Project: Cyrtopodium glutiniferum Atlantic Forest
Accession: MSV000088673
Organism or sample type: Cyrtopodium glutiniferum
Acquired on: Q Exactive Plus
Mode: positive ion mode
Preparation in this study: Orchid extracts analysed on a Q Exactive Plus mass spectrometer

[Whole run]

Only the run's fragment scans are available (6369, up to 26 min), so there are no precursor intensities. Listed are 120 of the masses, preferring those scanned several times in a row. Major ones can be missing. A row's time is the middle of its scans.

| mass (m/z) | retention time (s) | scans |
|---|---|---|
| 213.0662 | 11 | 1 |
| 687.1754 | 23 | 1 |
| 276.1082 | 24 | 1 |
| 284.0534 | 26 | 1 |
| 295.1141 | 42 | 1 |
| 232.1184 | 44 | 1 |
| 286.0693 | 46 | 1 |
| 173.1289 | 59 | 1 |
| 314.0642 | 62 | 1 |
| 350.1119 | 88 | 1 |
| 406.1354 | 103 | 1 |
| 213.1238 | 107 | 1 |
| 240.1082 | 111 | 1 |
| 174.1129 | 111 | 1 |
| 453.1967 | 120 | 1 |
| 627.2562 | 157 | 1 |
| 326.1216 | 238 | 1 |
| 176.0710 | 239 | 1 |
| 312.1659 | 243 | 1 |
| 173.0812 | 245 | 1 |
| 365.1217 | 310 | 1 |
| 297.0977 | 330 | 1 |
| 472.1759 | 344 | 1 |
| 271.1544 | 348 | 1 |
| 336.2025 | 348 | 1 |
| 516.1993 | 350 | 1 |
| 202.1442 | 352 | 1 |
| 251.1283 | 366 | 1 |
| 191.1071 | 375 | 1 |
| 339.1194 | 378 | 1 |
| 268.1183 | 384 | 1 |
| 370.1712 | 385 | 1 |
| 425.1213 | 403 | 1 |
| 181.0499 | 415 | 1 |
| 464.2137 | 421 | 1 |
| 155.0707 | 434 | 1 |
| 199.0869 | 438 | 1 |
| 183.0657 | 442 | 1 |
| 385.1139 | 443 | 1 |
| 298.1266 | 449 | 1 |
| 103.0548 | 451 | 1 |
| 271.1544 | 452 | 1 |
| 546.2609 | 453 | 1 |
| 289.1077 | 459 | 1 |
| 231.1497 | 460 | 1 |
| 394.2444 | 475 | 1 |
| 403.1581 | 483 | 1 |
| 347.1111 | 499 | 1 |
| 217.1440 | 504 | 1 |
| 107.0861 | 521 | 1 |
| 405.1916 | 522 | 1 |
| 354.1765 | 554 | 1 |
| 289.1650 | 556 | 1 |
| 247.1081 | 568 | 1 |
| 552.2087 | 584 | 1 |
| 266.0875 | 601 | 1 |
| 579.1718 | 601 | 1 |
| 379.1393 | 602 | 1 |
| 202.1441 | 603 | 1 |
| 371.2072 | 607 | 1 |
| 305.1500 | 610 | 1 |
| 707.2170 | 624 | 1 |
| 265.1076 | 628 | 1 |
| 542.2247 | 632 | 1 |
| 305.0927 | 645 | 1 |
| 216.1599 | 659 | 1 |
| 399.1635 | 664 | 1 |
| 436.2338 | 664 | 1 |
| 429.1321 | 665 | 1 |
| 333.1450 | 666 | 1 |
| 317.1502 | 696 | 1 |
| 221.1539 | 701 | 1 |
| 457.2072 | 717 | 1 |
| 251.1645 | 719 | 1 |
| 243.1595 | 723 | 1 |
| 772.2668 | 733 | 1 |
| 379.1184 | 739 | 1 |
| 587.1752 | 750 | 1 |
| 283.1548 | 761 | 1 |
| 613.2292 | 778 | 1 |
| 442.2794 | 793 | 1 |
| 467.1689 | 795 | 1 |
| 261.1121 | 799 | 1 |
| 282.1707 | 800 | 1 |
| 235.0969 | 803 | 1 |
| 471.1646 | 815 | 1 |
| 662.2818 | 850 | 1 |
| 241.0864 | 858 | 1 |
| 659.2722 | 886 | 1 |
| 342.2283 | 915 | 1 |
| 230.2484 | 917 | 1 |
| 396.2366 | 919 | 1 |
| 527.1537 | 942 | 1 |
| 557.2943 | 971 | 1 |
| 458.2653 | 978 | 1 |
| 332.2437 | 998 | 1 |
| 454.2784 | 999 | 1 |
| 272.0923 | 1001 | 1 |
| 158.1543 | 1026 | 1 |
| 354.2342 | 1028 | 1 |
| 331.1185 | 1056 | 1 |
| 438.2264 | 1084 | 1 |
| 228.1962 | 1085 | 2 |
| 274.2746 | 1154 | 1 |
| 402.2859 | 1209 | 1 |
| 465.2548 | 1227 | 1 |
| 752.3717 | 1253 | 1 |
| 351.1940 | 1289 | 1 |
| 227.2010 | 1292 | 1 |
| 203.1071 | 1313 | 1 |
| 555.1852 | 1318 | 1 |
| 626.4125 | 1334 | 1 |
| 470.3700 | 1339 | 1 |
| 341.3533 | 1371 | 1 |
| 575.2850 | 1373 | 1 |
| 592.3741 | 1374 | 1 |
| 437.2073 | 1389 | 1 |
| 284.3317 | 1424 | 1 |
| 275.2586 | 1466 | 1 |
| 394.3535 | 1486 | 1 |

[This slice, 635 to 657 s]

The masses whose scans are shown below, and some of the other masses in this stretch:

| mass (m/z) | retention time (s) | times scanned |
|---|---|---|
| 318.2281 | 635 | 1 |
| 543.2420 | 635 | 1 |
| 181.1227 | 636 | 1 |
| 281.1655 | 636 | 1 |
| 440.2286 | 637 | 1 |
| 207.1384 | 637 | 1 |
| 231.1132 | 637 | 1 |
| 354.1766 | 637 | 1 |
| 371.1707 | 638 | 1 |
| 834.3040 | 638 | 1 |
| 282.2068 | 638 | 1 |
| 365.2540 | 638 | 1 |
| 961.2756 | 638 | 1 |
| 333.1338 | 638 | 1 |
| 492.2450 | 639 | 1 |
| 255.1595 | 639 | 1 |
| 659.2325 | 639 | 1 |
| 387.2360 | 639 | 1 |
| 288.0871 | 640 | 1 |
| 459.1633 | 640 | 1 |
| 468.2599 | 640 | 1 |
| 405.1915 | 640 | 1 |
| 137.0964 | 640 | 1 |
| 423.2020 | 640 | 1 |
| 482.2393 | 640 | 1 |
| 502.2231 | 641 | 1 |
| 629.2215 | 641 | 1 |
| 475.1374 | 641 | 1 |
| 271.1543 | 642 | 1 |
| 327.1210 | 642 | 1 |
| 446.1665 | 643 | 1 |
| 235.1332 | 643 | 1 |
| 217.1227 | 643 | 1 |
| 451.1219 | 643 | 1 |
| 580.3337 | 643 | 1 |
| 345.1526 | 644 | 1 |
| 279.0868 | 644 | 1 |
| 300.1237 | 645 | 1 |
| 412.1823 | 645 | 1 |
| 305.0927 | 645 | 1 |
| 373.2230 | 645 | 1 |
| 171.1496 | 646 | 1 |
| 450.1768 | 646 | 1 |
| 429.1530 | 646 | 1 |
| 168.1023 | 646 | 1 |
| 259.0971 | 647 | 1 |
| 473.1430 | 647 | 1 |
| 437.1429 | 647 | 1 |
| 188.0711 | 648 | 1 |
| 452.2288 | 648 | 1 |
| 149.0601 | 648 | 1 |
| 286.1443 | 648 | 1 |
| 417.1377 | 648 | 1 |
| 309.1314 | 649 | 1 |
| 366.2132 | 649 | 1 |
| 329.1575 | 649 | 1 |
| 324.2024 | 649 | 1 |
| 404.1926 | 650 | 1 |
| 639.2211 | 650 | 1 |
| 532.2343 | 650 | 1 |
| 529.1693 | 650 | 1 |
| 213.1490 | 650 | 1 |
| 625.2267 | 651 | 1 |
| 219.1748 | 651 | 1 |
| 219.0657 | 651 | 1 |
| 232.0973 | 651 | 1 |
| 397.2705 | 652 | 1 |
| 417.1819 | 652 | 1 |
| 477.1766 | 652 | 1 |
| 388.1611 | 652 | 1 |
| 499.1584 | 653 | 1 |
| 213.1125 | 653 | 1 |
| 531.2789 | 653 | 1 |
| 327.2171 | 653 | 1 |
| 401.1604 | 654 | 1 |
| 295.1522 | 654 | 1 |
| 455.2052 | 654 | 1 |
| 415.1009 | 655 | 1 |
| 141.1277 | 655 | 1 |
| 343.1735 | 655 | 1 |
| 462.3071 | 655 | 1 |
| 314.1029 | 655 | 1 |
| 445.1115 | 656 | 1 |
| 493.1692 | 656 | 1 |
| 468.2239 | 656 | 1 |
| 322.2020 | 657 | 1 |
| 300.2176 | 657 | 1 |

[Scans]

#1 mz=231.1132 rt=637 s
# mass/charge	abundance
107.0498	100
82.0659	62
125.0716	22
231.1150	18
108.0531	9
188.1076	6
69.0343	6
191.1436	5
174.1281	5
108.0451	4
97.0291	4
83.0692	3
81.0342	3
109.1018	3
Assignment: C13H15N2O2+; most likely C13H14N2O2 as [M+H]+. No structure assigned.
Chance of each structure for C13H14N2O2 [M+H]+:
- N-[(4-hydroxyphenyl)methyl]-1-methylpyrrole-2-carboxamide, Cn1cccc1C(=O)NCc1ccc(O)cc1, p=18%
- not listed, p=82%
Peak formulas, by exact mass:
- 69.0343 = C4H5O+
- 82.0659 = C5H8N+
- 97.0291 = C5H5O2+
- 107.0498 = C7H7O+
- 108.0451 = C6H6NO+
- 125.0716 = C6H9N2O+
- 188.1076 = C12H14NO+ loss of HNCO
- 231.1150 = C13H15N2O2+ (precursor)

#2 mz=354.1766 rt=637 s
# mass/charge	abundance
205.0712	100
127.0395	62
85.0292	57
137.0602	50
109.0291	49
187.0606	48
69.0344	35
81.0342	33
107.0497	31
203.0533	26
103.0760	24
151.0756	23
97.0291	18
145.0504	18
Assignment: Ion formula probably C14H28NO9+.
Peak formulas, by exact mass:
- 69.0344 = C4H5O+
- 81.0342 = C5H5O+
- 85.0292 = C4H5O2+
- 97.0291 = C5H5O2+
- 103.0760 = C5H11O2+
- 107.0497 = C7H7O+
- 109.0291 = C6H5O2+
- 127.0395 = C6H7O3+
- 137.0602 = C8H9O2+
- 145.0504 = C6H9O4+
- 151.0756 = C9H11O2+
- 187.0606 = C8H11O5+
- 205.0712 = C8H13O6+

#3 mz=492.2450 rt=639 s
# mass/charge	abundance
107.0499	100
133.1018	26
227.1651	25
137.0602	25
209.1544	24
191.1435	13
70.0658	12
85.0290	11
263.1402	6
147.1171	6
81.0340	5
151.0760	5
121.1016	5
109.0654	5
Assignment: The ion is C22H38NO11+.
Peak formulas, by exact mass:
- 81.0340 = C5H5O+
- 85.0290 = C4H5O2+
- 107.0499 = C7H7O+
- 109.0654 = C7H9O+
- 121.1016 = C9H13+
- 133.1018 = C10H13+
- 137.0602 = C8H9O2+
- 147.1171 = C11H15+
- 151.0760 = C9H11O2+
- 191.1435 = C13H19O+
- 209.1544 = C13H21O2+
- 227.1651 = C13H23O3+

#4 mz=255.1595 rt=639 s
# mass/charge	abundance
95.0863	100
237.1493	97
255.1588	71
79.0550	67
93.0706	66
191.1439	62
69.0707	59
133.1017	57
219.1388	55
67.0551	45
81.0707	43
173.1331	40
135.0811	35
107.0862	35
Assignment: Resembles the [M+H-H2O]+ spectrum of FA 18:2;O3 (m/z 311.2217); the precursor differs by -C4H8. Ion formula C14H23O4+. The scaffold is a hypothesis.
Peak formulas, by exact mass:
- 67.0551 = C5H7+
- 69.0707 = C5H9+
- 79.0550 = C6H7+
- 81.0707 = C6H9+
- 93.0706 = C7H9+
- 95.0863 = C7H11+
- 107.0862 = C8H11+
- 133.1017 = C10H13+
- 135.0811 = C9H11O+
- 173.1331 = C13H17+
- 219.1388 = C14H19O2+ loss of 2 H2O
- 237.1493 = C14H21O3+ loss of H2O
- 255.1588 = C14H23O4+ (precursor)

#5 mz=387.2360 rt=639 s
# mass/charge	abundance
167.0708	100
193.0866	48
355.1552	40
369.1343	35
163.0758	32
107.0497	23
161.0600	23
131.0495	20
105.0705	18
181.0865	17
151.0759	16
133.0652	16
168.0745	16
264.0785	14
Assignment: C18H36NaO7+; most likely C18H36O7 as [M+Na]+. No structure assigned. Another ion of the same compound would help confirm this.
Peak formulas, by exact mass:
- 105.0705 = C8H9+
- 107.0497 = C7H7O+
- 131.0495 = C9H7O+
- 133.0652 = C9H9O+
- 151.0759 = C9H11O2+
- 161.0600 = C10H9O2+
- 163.0758 = C10H11O2+
- 167.0708 = C9H11O3+
- 181.0865 = C10H13O3+
- 193.0866 = C11H13O3+

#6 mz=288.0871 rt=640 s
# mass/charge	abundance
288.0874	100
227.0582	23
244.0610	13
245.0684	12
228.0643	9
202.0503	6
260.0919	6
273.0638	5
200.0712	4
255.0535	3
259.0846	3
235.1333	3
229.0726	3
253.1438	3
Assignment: C15H14NO5+; most likely C15H13NO5 as [M+H]+. No structure assigned.
Peak formulas, by exact mass:
- 200.0712 = C12H10NO2+ loss of C3H4O3
- 202.0503 = C11H8NO3+ loss of C4H6O2
- 227.0582 = C13H9NO3+•
- 244.0610 = C13H10NO4+ loss of C2H4O
- 255.0535 = C14H9NO4+•
- 259.0846 = C14H13NO4+•
- 273.0638 = C14H11NO5+•
- 288.0874 = C15H14NO5+ (precursor)

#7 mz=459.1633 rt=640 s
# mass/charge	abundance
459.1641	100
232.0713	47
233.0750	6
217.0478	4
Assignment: C22H28NaO9+; most likely C22H28O9 as [M+Na]+. No structure assigned.
Chance of each structure for C22H28O9 [M+Na]+:
- COc1cc(C(O)C(CO)Oc2c(OC)cc(C=CCO)cc2OC)cc(OC)c1O, p=49%
- not listed, p=51%
Peak formulas, by exact mass:
- 217.0478 = C10H10NaO4+
- 232.0713 = C11H13NaO4+•
- 459.1641 = C22H28NaO9+ (precursor)

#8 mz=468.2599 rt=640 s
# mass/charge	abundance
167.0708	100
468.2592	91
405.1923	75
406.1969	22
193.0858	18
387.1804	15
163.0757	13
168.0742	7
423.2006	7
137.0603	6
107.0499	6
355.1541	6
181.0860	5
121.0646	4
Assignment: C24H38NO8+; most likely C24H34O8 as [M+NH4]+. No structure assigned.
Chance of each structure for C24H34O8 [M+NH4]+:
- COCC(Cc1cc(OC)c(O)c(OC)c1)C(COC)Cc1cc(OC)c(O)c(OC)c1 (in silico), p=15%
- not listed, p=85%
Peak formulas, by exact mass:
- 107.0499 = C7H7O+
- 121.0646 = C8H9O+
- 137.0603 = C8H9O2+
- 163.0757 = C10H11O2+
- 167.0708 = C9H11O3+
- 181.0860 = C10H13O3+
- 405.1923 = C22H29O7+
- 468.2592 = C24H38NO8+ (precursor)

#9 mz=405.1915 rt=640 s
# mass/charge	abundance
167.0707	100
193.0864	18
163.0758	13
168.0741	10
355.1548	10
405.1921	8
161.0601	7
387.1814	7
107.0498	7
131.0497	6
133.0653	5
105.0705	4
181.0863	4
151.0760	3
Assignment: The ion is C22H29O7+.
Peak formulas, by exact mass:
- 105.0705 = C8H9+
- 107.0498 = C7H7O+
- 131.0497 = C9H7O+
- 133.0653 = C9H9O+
- 161.0601 = C10H9O2+
- 163.0758 = C10H11O2+
- 167.0707 = C9H11O3+
- 181.0863 = C10H13O3+
- 193.0864 = C11H13O3+
- 387.1814 = C22H27O6+ loss of H2O
- 405.1921 = C22H29O7+ (precursor)

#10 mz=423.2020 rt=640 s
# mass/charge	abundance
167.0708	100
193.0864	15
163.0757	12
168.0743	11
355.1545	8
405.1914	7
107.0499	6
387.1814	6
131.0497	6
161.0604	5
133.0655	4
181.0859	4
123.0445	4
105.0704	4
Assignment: Tentatively 5,5'-Dimethoxysecoisolariciresinol, COc1cc(CC(CO)C(CO)Cc2cc(OC)c(O)c(OC)c2)cc(OC)c1O (C22H30O8, [M+H]+).
Chance of each structure for C22H30O8 [M+H]+:
- 5,5'-Dimethoxysecoisolariciresinol, COc1cc(CC(CO)C(CO)Cc2cc(OC)c(O)c(OC)c2)cc(OC)c1O, p=57%
- not listed, p=43%
Peak formulas, by exact mass:
- 107.0499 = C7H7O+
- 131.0497 = C9H7O+
- 133.0655 = C9H9O+
- 161.0604 = C10H9O2+
- 163.0757 = C10H11O2+
- 167.0708 = C9H11O3+
- 193.0864 = C11H13O3+
- 387.1814 = C22H27O6+ loss of 2 H2O

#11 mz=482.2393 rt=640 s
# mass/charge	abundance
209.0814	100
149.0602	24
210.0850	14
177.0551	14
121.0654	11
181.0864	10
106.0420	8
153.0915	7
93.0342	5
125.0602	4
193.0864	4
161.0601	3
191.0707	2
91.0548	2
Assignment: C24H36NO9+; most likely C24H32O9 as [M+NH4]+. No structure assigned.
Peak formulas, by exact mass:
- 93.0342 = C6H5O+
- 121.0654 = C8H9O+
- 149.0602 = C9H9O2+
- 153.0915 = C9H13O2+
- 177.0551 = C10H9O3+
- 181.0864 = C10H13O3+
- 209.0814 = C11H13O4+

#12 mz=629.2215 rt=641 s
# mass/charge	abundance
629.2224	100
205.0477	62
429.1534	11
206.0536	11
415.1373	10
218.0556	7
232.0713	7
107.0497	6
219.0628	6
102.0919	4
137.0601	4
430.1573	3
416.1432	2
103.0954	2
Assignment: C30H38NaO13+; most likely C30H38O13 as [M+Na]+. No structure assigned.
Chance of each structure for C30H38O13 [M+Na]+:
- COc1cc(C(O)C(CO)Oc2c(OC)cc(C(O)C(CO)Oc3c(OC)cc(CO)cc3OC)cc2OC)ccc1O (in silico), p=19%
- not listed, p=81%
Peak formulas, by exact mass:
- 107.0497 = C7H7O+
- 137.0601 = C8H9O2+
- 205.0477 = C9H10NaO4+
- 218.0556 = C10H11NaO4+•
- 232.0713 = C11H13NaO4+•
- 415.1373 = C20H24NaO8+
- 429.1534 = C21H26NaO8+
- 629.2224 = C30H38NaO13+ (precursor)

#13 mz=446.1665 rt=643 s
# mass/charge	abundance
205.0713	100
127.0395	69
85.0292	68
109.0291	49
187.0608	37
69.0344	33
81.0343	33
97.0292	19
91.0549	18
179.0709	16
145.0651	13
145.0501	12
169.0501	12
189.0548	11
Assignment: C19H28NO11+; most likely C19H24O11 as [M+NH4]+. No structure assigned.
Peak formulas, by exact mass:
- 69.0344 = C4H5O+
- 81.0343 = C5H5O+
- 85.0292 = C4H5O2+
- 91.0549 = C7H7+
- 97.0292 = C5H5O2+
- 109.0291 = C6H5O2+
- 127.0395 = C6H7O3+
- 145.0501 = C6H9O4+
- 145.0651 = C10H9O+
- 169.0501 = C8H9O4+
- 179.0709 = C10H11O3+
- 187.0608 = C8H11O5+
- 189.0548 = C11H9O3+
- 205.0713 = C8H13O6+

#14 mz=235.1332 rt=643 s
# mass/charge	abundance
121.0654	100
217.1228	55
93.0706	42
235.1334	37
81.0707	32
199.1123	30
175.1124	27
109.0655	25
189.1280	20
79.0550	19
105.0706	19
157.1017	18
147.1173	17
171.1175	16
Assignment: Level 3: related to the [M+H]+ ion of Rupestonic acid, C=C(C(=O)O)C1CCC(C)C2CC(=O)C(C)=C2C1, with -CH2 (-14.0157 Da). Likely C14H18O3, observed as [M+H]+. The link is tentative.
Peak formulas, by exact mass:
- 79.0550 = C6H7+
- 81.0707 = C6H9+
- 93.0706 = C7H9+
- 105.0706 = C8H9+
- 109.0655 = C7H9O+
- 121.0654 = C8H9O+
- 147.1173 = C11H15+ loss of C3H4O3
- 157.1017 = C12H13+ loss of C2H6O3
- 171.1175 = C13H15+ loss of CH2O2 + H2O
- 175.1124 = C12H15O+ loss of C2H4O2
- 189.1280 = C13H17O+ loss of CH2O2
- 199.1123 = C14H15O+ loss of 2 H2O
- 217.1228 = C14H17O2+ loss of H2O
- 235.1334 = C14H19O3+ (precursor)

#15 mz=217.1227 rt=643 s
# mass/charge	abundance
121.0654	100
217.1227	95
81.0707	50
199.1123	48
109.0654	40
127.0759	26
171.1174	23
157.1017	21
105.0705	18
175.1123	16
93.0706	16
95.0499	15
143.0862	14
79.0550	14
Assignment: Appears at about the same time as scan 14, and the two masses fit one molecule, C14H18O3, as [M+H]+ there and [M+H-H2O]+ here. The ion is then C14H17O2+.
Peak formulas, by exact mass:
- 79.0550 = C6H7+
- 81.0707 = C6H9+
- 93.0706 = C7H9+
- 95.0499 = C6H7O+
- 105.0705 = C8H9+
- 109.0654 = C7H9O+
- 121.0654 = C8H9O+ loss of C6H8O
- 127.0759 = C7H11O2+ loss of C7H6
- 143.0862 = C11H11+ loss of C3H6O2
- 157.1017 = C12H13+ loss of C2H4O2
- 171.1174 = C13H15+ loss of CH2O2
- 175.1123 = C12H15O+ loss of C2H2O
- 199.1123 = C14H15O+ loss of H2O
- 217.1227 = C14H17O2+ (precursor)

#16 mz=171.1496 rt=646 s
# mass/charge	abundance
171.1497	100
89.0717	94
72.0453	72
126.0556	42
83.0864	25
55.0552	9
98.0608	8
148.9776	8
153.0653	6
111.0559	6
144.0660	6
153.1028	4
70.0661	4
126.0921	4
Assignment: [M+H]+ of C9H18N2O; a weak lead is 3-Cyclohexyl-1,1-dimethylurea, CN(C)C(=O)NC1CCCCC1 or something close to it.
Chance of each structure for C9H18N2O [M+H]+:
- 3-Cyclohexyl-1,1-dimethylurea, CN(C)C(=O)NC1CCCCC1, p=25%
- not listed, p=75%
Peak formulas, by exact mass:
- 55.0552 = C4H7+
- 70.0661 = C4H8N+
- 72.0453 = C3H6NO+ loss of C6H13N
- 83.0864 = C6H11+ loss of C3H8N2O
- 89.0717 = C3H9N2O+ loss of C6H10
- 98.0608 = C5H8NO+ loss of C4H11N
- 126.0921 = C7H12NO+ loss of C2H7N
- 171.1497 = C9H19N2O+ (precursor)

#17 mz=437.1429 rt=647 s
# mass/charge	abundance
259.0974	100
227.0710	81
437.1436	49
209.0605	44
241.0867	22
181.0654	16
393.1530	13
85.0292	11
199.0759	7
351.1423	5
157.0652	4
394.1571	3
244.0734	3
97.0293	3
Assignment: Fragments with one fitting formula: 85.0292 C4H5O2+. Ranked ion formulas (unconfirmed): C25H25O5S+, score 0.21.

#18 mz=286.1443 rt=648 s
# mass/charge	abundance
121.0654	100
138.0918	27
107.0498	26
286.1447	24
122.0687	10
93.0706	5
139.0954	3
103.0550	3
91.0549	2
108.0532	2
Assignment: Likely 3-(4-hydroxyphenyl)-N-[2-(4-hydroxyphenyl)ethyl]propanamide, O=C(CCc1ccc(O)cc1)NCCc1ccc(O)cc1 (C17H19NO3, [M+H]+).
Chance of each structure for C17H19NO3 [M+H]+:
- 3-(4-hydroxyphenyl)-N-[2-(4-hydroxyphenyl)ethyl]propanamide, O=C(CCc1ccc(O)cc1)NCCc1ccc(O)cc1, p=72%
- not listed, p=28%
Peak formulas, by exact mass:
- 93.0706 = C7H9+
- 107.0498 = C7H7O+ hydroxybenzyl
- 121.0654 = C8H9O+ (piece *CCc1ccc(O)cc1)
- 138.0918 = C8H12NO+ (piece *NCCc1ccc(O)cc1)
- 286.1447 = C17H20NO3+ (precursor)

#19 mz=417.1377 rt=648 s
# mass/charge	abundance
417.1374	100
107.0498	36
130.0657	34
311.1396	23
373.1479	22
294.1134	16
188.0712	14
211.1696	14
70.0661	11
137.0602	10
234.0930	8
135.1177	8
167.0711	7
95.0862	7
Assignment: Precursor loses CO2 to 373.1479. Fragments with one fitting formula: 167.0711 C9H11O3+, 135.1177 C10H15+, 130.0657 C9H8N+, 107.0498 C7H7O+, 95.0862 C7H11+.

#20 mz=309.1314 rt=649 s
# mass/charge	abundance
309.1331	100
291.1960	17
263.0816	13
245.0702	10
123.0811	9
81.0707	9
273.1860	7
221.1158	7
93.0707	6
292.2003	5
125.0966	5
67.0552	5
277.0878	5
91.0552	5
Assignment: C14H22NaO6+; most likely C14H22O6 as [M+Na]+. No structure assigned.
Peak formulas, by exact mass:
- 67.0552 = C5H7+
- 81.0707 = C6H9+
- 91.0552 = C7H7+
- 93.0707 = C7H9+
- 123.0811 = C8H11O+
- 125.0966 = C8H13O+
- 221.1158 = C11H18NaO3+ loss of C3H4O3
- 309.1331 = C14H22NaO6+ (precursor)

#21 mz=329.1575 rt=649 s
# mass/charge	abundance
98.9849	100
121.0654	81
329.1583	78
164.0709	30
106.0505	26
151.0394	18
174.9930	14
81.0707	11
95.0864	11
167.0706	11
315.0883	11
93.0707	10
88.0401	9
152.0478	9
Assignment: Ion formula probably C14H26NaO7+.
Peak formulas, by exact mass:
- 81.0707 = C6H9+
- 93.0707 = C7H9+
- 95.0864 = C7H11+
- 121.0654 = C8H9O+
- 151.0394 = C8H7O3+
- 167.0706 = C9H11O3+
- 329.1583 = C14H26NaO7+ (precursor)

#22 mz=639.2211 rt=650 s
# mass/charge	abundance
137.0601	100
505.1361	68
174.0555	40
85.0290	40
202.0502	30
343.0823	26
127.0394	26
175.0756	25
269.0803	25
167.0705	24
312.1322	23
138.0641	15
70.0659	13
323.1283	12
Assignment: Fragments with one fitting formula: 127.0394 C6H7O3+, 85.0290 C4H5O2+, 70.0659 C4H8N+.

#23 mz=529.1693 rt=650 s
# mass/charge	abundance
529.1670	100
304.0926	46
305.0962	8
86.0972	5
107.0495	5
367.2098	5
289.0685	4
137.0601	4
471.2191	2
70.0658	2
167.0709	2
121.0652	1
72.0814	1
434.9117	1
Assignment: Fragments with one fitting formula: 107.0495 C7H7O+, 86.0972 C5H12N+.

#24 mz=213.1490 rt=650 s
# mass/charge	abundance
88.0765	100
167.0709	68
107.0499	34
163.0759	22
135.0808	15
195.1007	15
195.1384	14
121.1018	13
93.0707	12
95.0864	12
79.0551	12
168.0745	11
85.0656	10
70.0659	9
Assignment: The ion is C12H21O3+. Some main peaks are unassigned, so the spectrum may be mixed.

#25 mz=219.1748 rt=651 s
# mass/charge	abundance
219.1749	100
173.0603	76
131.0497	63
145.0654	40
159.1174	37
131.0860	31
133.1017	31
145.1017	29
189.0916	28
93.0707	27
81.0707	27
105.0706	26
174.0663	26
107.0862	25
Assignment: The ion is C15H23O+.
Peak formulas, by exact mass:
- 81.0707 = C6H9+
- 93.0707 = C7H9+
- 105.0706 = C8H9+
- 107.0862 = C8H11+
- 131.0860 = C10H11+ loss of C5H12O
- 133.1017 = C10H13+ loss of C5H10O
- 145.1017 = C11H13+ loss of C4H10O
- 159.1174 = C12H15+ loss of C3H8O
- 219.1749 = C15H23O+ (precursor)

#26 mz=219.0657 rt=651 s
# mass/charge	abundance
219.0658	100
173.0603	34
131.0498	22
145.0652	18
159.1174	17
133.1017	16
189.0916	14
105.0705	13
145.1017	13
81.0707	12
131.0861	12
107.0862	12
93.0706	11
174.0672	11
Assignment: C12H11O4+; most likely C12H10O4 as [M+H]+. No structure assigned.

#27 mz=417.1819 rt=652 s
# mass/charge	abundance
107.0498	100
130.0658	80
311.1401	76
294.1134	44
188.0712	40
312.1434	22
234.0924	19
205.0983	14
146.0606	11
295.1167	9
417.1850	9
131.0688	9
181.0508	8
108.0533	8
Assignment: C25H25N2O4+; most likely C25H24N2O4 as [M+H]+. No structure assigned. A better scan would help confirm this.
Peak formulas, by exact mass:
- 107.0498 = C7H7O+
- 130.0658 = C9H8N+
- 146.0606 = C9H8NO+
- 181.0508 = C9H9O4+
- 188.0712 = C11H10NO2+
- 205.0983 = C11H13N2O2+
- 234.0924 = C16H12NO+
- 294.1134 = C18H16NO3+
- 311.1401 = C18H19N2O3+
- 417.1850 = C25H25N2O4+ (precursor)

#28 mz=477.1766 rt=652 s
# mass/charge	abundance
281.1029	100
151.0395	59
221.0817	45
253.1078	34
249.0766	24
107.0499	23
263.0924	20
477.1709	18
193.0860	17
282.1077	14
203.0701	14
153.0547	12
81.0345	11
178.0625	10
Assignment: Ion formula probably C24H29O10+.
Peak formulas, by exact mass:
- 81.0345 = C5H5O+
- 107.0499 = C7H7O+
- 151.0395 = C8H7O3+
- 153.0547 = C8H9O3+
- 178.0625 = C10H10O3+•
- 193.0860 = C11H13O3+
- 221.0817 = C12H13O4+
- 249.0766 = C13H13O5+
- 253.1078 = C13H17O5+
- 263.0924 = C14H15O5+
- 281.1029 = C14H17O6+

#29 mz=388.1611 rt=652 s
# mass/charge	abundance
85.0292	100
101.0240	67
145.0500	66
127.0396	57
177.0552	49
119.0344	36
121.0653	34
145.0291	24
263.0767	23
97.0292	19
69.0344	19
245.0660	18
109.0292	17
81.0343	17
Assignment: C17H26NO9+; most likely C17H22O9 as [M+NH4]+. No structure assigned.
Peak formulas, by exact mass:
- 69.0344 = C4H5O+
- 81.0343 = C5H5O+
- 85.0292 = C4H5O2+
- 97.0292 = C5H5O2+
- 101.0240 = C4H5O3+
- 109.0292 = C6H5O2+
- 119.0344 = C4H7O4+
- 121.0653 = C8H9O+
- 127.0396 = C6H7O3+
- 145.0291 = C9H5O2+
- 145.0500 = C6H9O4+
- 177.0552 = C10H9O3+
- 245.0660 = C10H13O7+
- 263.0767 = C10H15O8+

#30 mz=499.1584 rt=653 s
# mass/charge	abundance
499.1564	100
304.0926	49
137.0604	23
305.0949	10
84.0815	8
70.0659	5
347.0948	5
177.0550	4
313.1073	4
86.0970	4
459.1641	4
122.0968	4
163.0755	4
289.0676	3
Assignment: Fragments with one fitting formula: 137.0604 C8H9O2+, 122.0968 C8H12N+, 86.0970 C5H12N+, 84.0815 C5H10N+, 70.0659 C4H8N+.

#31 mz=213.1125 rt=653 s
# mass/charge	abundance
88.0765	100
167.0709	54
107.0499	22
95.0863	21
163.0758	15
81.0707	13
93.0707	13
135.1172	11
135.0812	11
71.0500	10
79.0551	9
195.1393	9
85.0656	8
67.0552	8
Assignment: C11H17O4+; most likely C11H16O4 as [M+H]+. No structure assigned.
Peak formulas, by exact mass:
- 67.0552 = C5H7+
- 71.0500 = C4H7O+
- 79.0551 = C6H7+
- 81.0707 = C6H9+
- 85.0656 = C5H9O+
- 93.0707 = C7H9+
- 95.0863 = C7H11+
- 107.0499 = C7H7O+
- 135.0812 = C9H11O+ loss of C2H6O3
- 135.1172 = C10H15+ loss of CH2O4
- 163.0758 = C10H11O2+
- 167.0709 = C9H11O3+ loss of C2H6O

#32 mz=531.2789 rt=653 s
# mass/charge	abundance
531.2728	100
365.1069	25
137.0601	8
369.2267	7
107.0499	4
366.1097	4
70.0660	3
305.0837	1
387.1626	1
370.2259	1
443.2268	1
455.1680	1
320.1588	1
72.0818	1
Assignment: Precursor loses C6H10O5 to 369.2267. Fragments with one fitting formula: 107.0499 C7H7O+, 70.0660 C4H8N+.

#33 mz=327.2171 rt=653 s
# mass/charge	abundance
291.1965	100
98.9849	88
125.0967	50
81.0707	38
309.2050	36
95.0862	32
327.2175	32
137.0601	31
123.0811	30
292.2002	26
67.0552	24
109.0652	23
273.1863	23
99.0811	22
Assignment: C18H31O5+; most likely C18H30O5 as [M+H]+. No structure assigned.
Peak formulas, by exact mass:
- 67.0552 = C5H7+
- 81.0707 = C6H9+
- 95.0862 = C7H11+
- 99.0811 = C6H11O+
- 109.0652 = C7H9O+
- 123.0811 = C8H11O+
- 125.0967 = C8H13O+
- 137.0601 = C8H9O2+
- 273.1863 = C18H25O2+ loss of 3 H2O
- 291.1965 = C18H27O3+ loss of 2 H2O
- 327.2175 = C18H31O5+ (precursor)

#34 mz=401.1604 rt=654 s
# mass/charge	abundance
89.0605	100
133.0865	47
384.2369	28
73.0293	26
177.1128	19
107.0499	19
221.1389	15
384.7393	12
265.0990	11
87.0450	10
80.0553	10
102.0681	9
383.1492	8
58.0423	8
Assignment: C22H25O7+; most likely C22H24O7 as [M+H]+. No structure assigned.
Peak formulas, by exact mass:
- 73.0293 = C3H5O2+
- 87.0450 = C4H7O2+
- 89.0605 = C4H9O2+
- 107.0499 = C7H7O+
- 133.0865 = C6H13O3+
- 177.1128 = C8H17O4+

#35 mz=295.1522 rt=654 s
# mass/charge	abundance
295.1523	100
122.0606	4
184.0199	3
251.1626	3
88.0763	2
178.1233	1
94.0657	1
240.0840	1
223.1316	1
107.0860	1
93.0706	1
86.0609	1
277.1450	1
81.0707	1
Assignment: Precursor loses CO2 to 251.1626. Fragments with one fitting formula: 122.0606 C7H8NO+, 107.0860 C8H11+, 94.0657 C6H8N+, 93.0706 C7H9+, 88.0763 C4H10NO+, 86.0609 C4H8NO+, 81.0707 C6H9+.

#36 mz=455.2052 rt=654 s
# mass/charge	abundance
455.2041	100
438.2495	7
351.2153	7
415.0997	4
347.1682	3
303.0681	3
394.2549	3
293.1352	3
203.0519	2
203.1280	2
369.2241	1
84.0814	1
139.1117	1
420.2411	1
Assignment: Fragments with one fitting formula: 84.0814 C5H10N+.

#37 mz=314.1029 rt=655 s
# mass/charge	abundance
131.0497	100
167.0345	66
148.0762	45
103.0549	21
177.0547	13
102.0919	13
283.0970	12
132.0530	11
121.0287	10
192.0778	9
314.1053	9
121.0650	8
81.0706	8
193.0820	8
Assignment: C17H16NO5+; most likely C17H15NO5 as [M+H]+. No structure assigned.
Peak formulas, by exact mass:
- 81.0706 = C6H9+
- 103.0549 = C8H7+
- 121.0287 = C7H5O2+
- 121.0650 = C8H9O+
- 131.0497 = C9H7O+
- 148.0762 = C9H10NO+
- 167.0345 = C8H7O4+
- 177.0547 = C10H9O3+
- 314.1053 = C17H16NO5+ (precursor)

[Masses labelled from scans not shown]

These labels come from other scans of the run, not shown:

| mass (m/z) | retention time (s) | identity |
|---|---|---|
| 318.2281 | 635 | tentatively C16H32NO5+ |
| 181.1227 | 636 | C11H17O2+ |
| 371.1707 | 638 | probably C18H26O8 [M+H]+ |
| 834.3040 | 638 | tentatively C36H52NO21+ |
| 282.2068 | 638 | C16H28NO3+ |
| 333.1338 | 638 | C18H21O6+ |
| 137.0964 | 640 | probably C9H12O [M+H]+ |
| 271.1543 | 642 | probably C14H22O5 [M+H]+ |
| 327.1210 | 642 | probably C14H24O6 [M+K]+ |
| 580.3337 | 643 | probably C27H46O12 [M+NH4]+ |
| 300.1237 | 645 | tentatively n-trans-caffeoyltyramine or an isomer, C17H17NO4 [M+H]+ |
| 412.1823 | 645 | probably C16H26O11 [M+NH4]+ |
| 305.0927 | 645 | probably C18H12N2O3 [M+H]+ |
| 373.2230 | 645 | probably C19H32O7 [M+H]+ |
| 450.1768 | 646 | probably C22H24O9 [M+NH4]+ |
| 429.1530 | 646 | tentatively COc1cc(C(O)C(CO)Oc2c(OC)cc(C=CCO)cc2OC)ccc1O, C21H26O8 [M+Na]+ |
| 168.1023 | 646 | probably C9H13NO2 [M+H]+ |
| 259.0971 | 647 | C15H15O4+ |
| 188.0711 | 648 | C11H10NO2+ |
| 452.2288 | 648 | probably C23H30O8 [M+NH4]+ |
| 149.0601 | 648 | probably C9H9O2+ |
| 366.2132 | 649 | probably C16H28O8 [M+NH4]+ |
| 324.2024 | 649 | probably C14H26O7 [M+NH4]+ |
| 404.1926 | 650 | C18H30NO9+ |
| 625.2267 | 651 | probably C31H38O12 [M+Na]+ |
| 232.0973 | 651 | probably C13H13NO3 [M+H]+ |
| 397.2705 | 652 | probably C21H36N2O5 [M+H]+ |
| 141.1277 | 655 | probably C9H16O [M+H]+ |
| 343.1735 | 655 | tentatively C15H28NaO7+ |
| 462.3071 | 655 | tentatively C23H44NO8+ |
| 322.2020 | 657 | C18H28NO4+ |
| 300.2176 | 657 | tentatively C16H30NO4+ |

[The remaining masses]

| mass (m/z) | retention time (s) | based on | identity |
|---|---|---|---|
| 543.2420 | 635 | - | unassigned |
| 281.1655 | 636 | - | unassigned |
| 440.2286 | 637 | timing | probably [M+NH4]+ of the molecule that gives 423.2020 (tentatively 5,5'-Dimethoxysecoisolariciresinol) |
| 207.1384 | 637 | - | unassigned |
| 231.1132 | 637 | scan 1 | probably C13H14N2O2 [M+H]+ |
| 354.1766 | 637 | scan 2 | tentatively C14H28NO9+ |
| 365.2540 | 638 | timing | probably [M+H]+ of the molecule that gives 387.2360 (C18H36O7) |
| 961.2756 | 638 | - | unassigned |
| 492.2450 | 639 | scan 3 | C22H38NO11+ |
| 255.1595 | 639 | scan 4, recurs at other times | C14H23O4+ (perhaps background, or a peak's tail) |
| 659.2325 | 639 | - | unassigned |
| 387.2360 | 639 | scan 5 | probably C18H36O7 [M+Na]+ |
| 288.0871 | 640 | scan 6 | probably C15H13NO5 [M+H]+ |
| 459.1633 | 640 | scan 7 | probably C22H28O9 [M+Na]+ |
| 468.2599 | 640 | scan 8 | probably C24H34O8 [M+NH4]+ |
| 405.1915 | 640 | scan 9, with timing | probably [M+H-H2O]+ of the molecule that gives 423.2020 (tentatively 5,5'-Dimethoxysecoisolariciresinol) |
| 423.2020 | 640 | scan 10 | tentatively 5,5'-Dimethoxysecoisolariciresinol, C22H30O8 [M+H]+ |
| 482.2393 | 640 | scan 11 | probably C24H32O9 [M+NH4]+ |
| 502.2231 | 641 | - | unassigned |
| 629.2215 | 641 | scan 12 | probably C30H38O13 [M+Na]+ |
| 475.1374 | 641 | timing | probably [M+K]+ of the molecule that gives 459.1633 (C22H28O9) |
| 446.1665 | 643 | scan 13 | probably C19H24O11 [M+NH4]+ |
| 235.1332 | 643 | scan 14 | probably C14H18O3 [M+H]+ |
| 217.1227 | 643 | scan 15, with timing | probably [M+H-H2O]+ of the molecule that gives 235.1332 (C14H18O3) |
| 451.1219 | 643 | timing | probably [M+Na]+ of the molecule that gives 446.1665 (C19H24O11) |
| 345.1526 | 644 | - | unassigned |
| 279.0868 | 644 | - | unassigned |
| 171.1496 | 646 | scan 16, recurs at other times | tentatively 3-Cyclohexyl-1,1-dimethylurea or an isomer, C9H18N2O [M+H]+ (perhaps background, or a peak's tail) |
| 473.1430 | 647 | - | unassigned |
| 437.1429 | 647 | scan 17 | unassigned |
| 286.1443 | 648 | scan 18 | likely 3-(4-hydroxyphenyl)-N-[2-(4-hydroxyphenyl)ethyl]propanamide, C17H19NO3 [M+H]+ |
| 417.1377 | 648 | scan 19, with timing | probably [M+Na]+ of the molecule that gives 412.1823 (C16H26O11) |
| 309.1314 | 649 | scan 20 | probably C14H22O6 [M+Na]+ |
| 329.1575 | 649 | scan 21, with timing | probably [M+Na]+ of the molecule that gives 324.2024 (C14H26O7) |
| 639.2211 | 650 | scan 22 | unassigned |
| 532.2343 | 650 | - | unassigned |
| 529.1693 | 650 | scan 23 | unassigned |
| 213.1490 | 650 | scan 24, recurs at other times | probably C12H21O3+ (the spectrum may be mixed) (perhaps background, or a peak's tail) |
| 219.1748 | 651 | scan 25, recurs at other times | C15H23O+ (perhaps background, or a peak's tail) |
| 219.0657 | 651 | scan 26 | probably C12H10O4 [M+H]+ |
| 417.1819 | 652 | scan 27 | probably C25H24N2O4 [M+H]+ |
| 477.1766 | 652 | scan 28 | tentatively C24H29O10+ |
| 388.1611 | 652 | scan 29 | probably C17H22O9 [M+NH4]+ |
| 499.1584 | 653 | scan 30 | unassigned |
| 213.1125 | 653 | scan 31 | probably C11H16O4 [M+H]+ |
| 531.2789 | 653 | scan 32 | unassigned |
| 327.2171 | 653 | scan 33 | probably C18H30O5 [M+H]+ |
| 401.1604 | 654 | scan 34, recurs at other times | probably C22H24O7 [M+H]+ (perhaps background, or a peak's tail) |
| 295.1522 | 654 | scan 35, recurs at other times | unassigned (perhaps background, or a peak's tail) |
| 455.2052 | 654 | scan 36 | unassigned |
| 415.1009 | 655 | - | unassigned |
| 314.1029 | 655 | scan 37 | probably C17H15NO5 [M+H]+ |
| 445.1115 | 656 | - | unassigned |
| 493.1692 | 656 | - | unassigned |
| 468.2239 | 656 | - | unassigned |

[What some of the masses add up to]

- At 639 s, 2 masses probably come from one molecule, C18H36O7: 387.2360 [M+Na]+ and 365.2540 [M+H]+.
- At 640 s, 2 masses probably come from one molecule, C22H28O9: 459.1633 [M+Na]+ and 475.1374 [M+K]+.
- At 640 s, 3 masses probably come from one molecule, tentatively 5,5'-Dimethoxysecoisolariciresinol (C22H30O8): 423.2020 [M+H]+, 440.2286 [M+NH4]+ and 405.1915 [M+H-H2O]+.
- At 643 s, 2 masses probably come from one molecule, C19H24O11: 446.1665 [M+NH4]+ and 451.1219 [M+Na]+.
- At 643 s, 2 masses probably come from one molecule, C14H18O3: 235.1332 [M+H]+ and 217.1227 [M+H-H2O]+.
- At 645 s, 2 masses probably come from one molecule, C16H26O11: 412.1823 [M+NH4]+ and 417.1377 [M+Na]+.
- At 649 s, 2 masses probably come from one molecule, C14H26O7: 324.2024 [M+NH4]+ and 329.1575 [M+Na]+.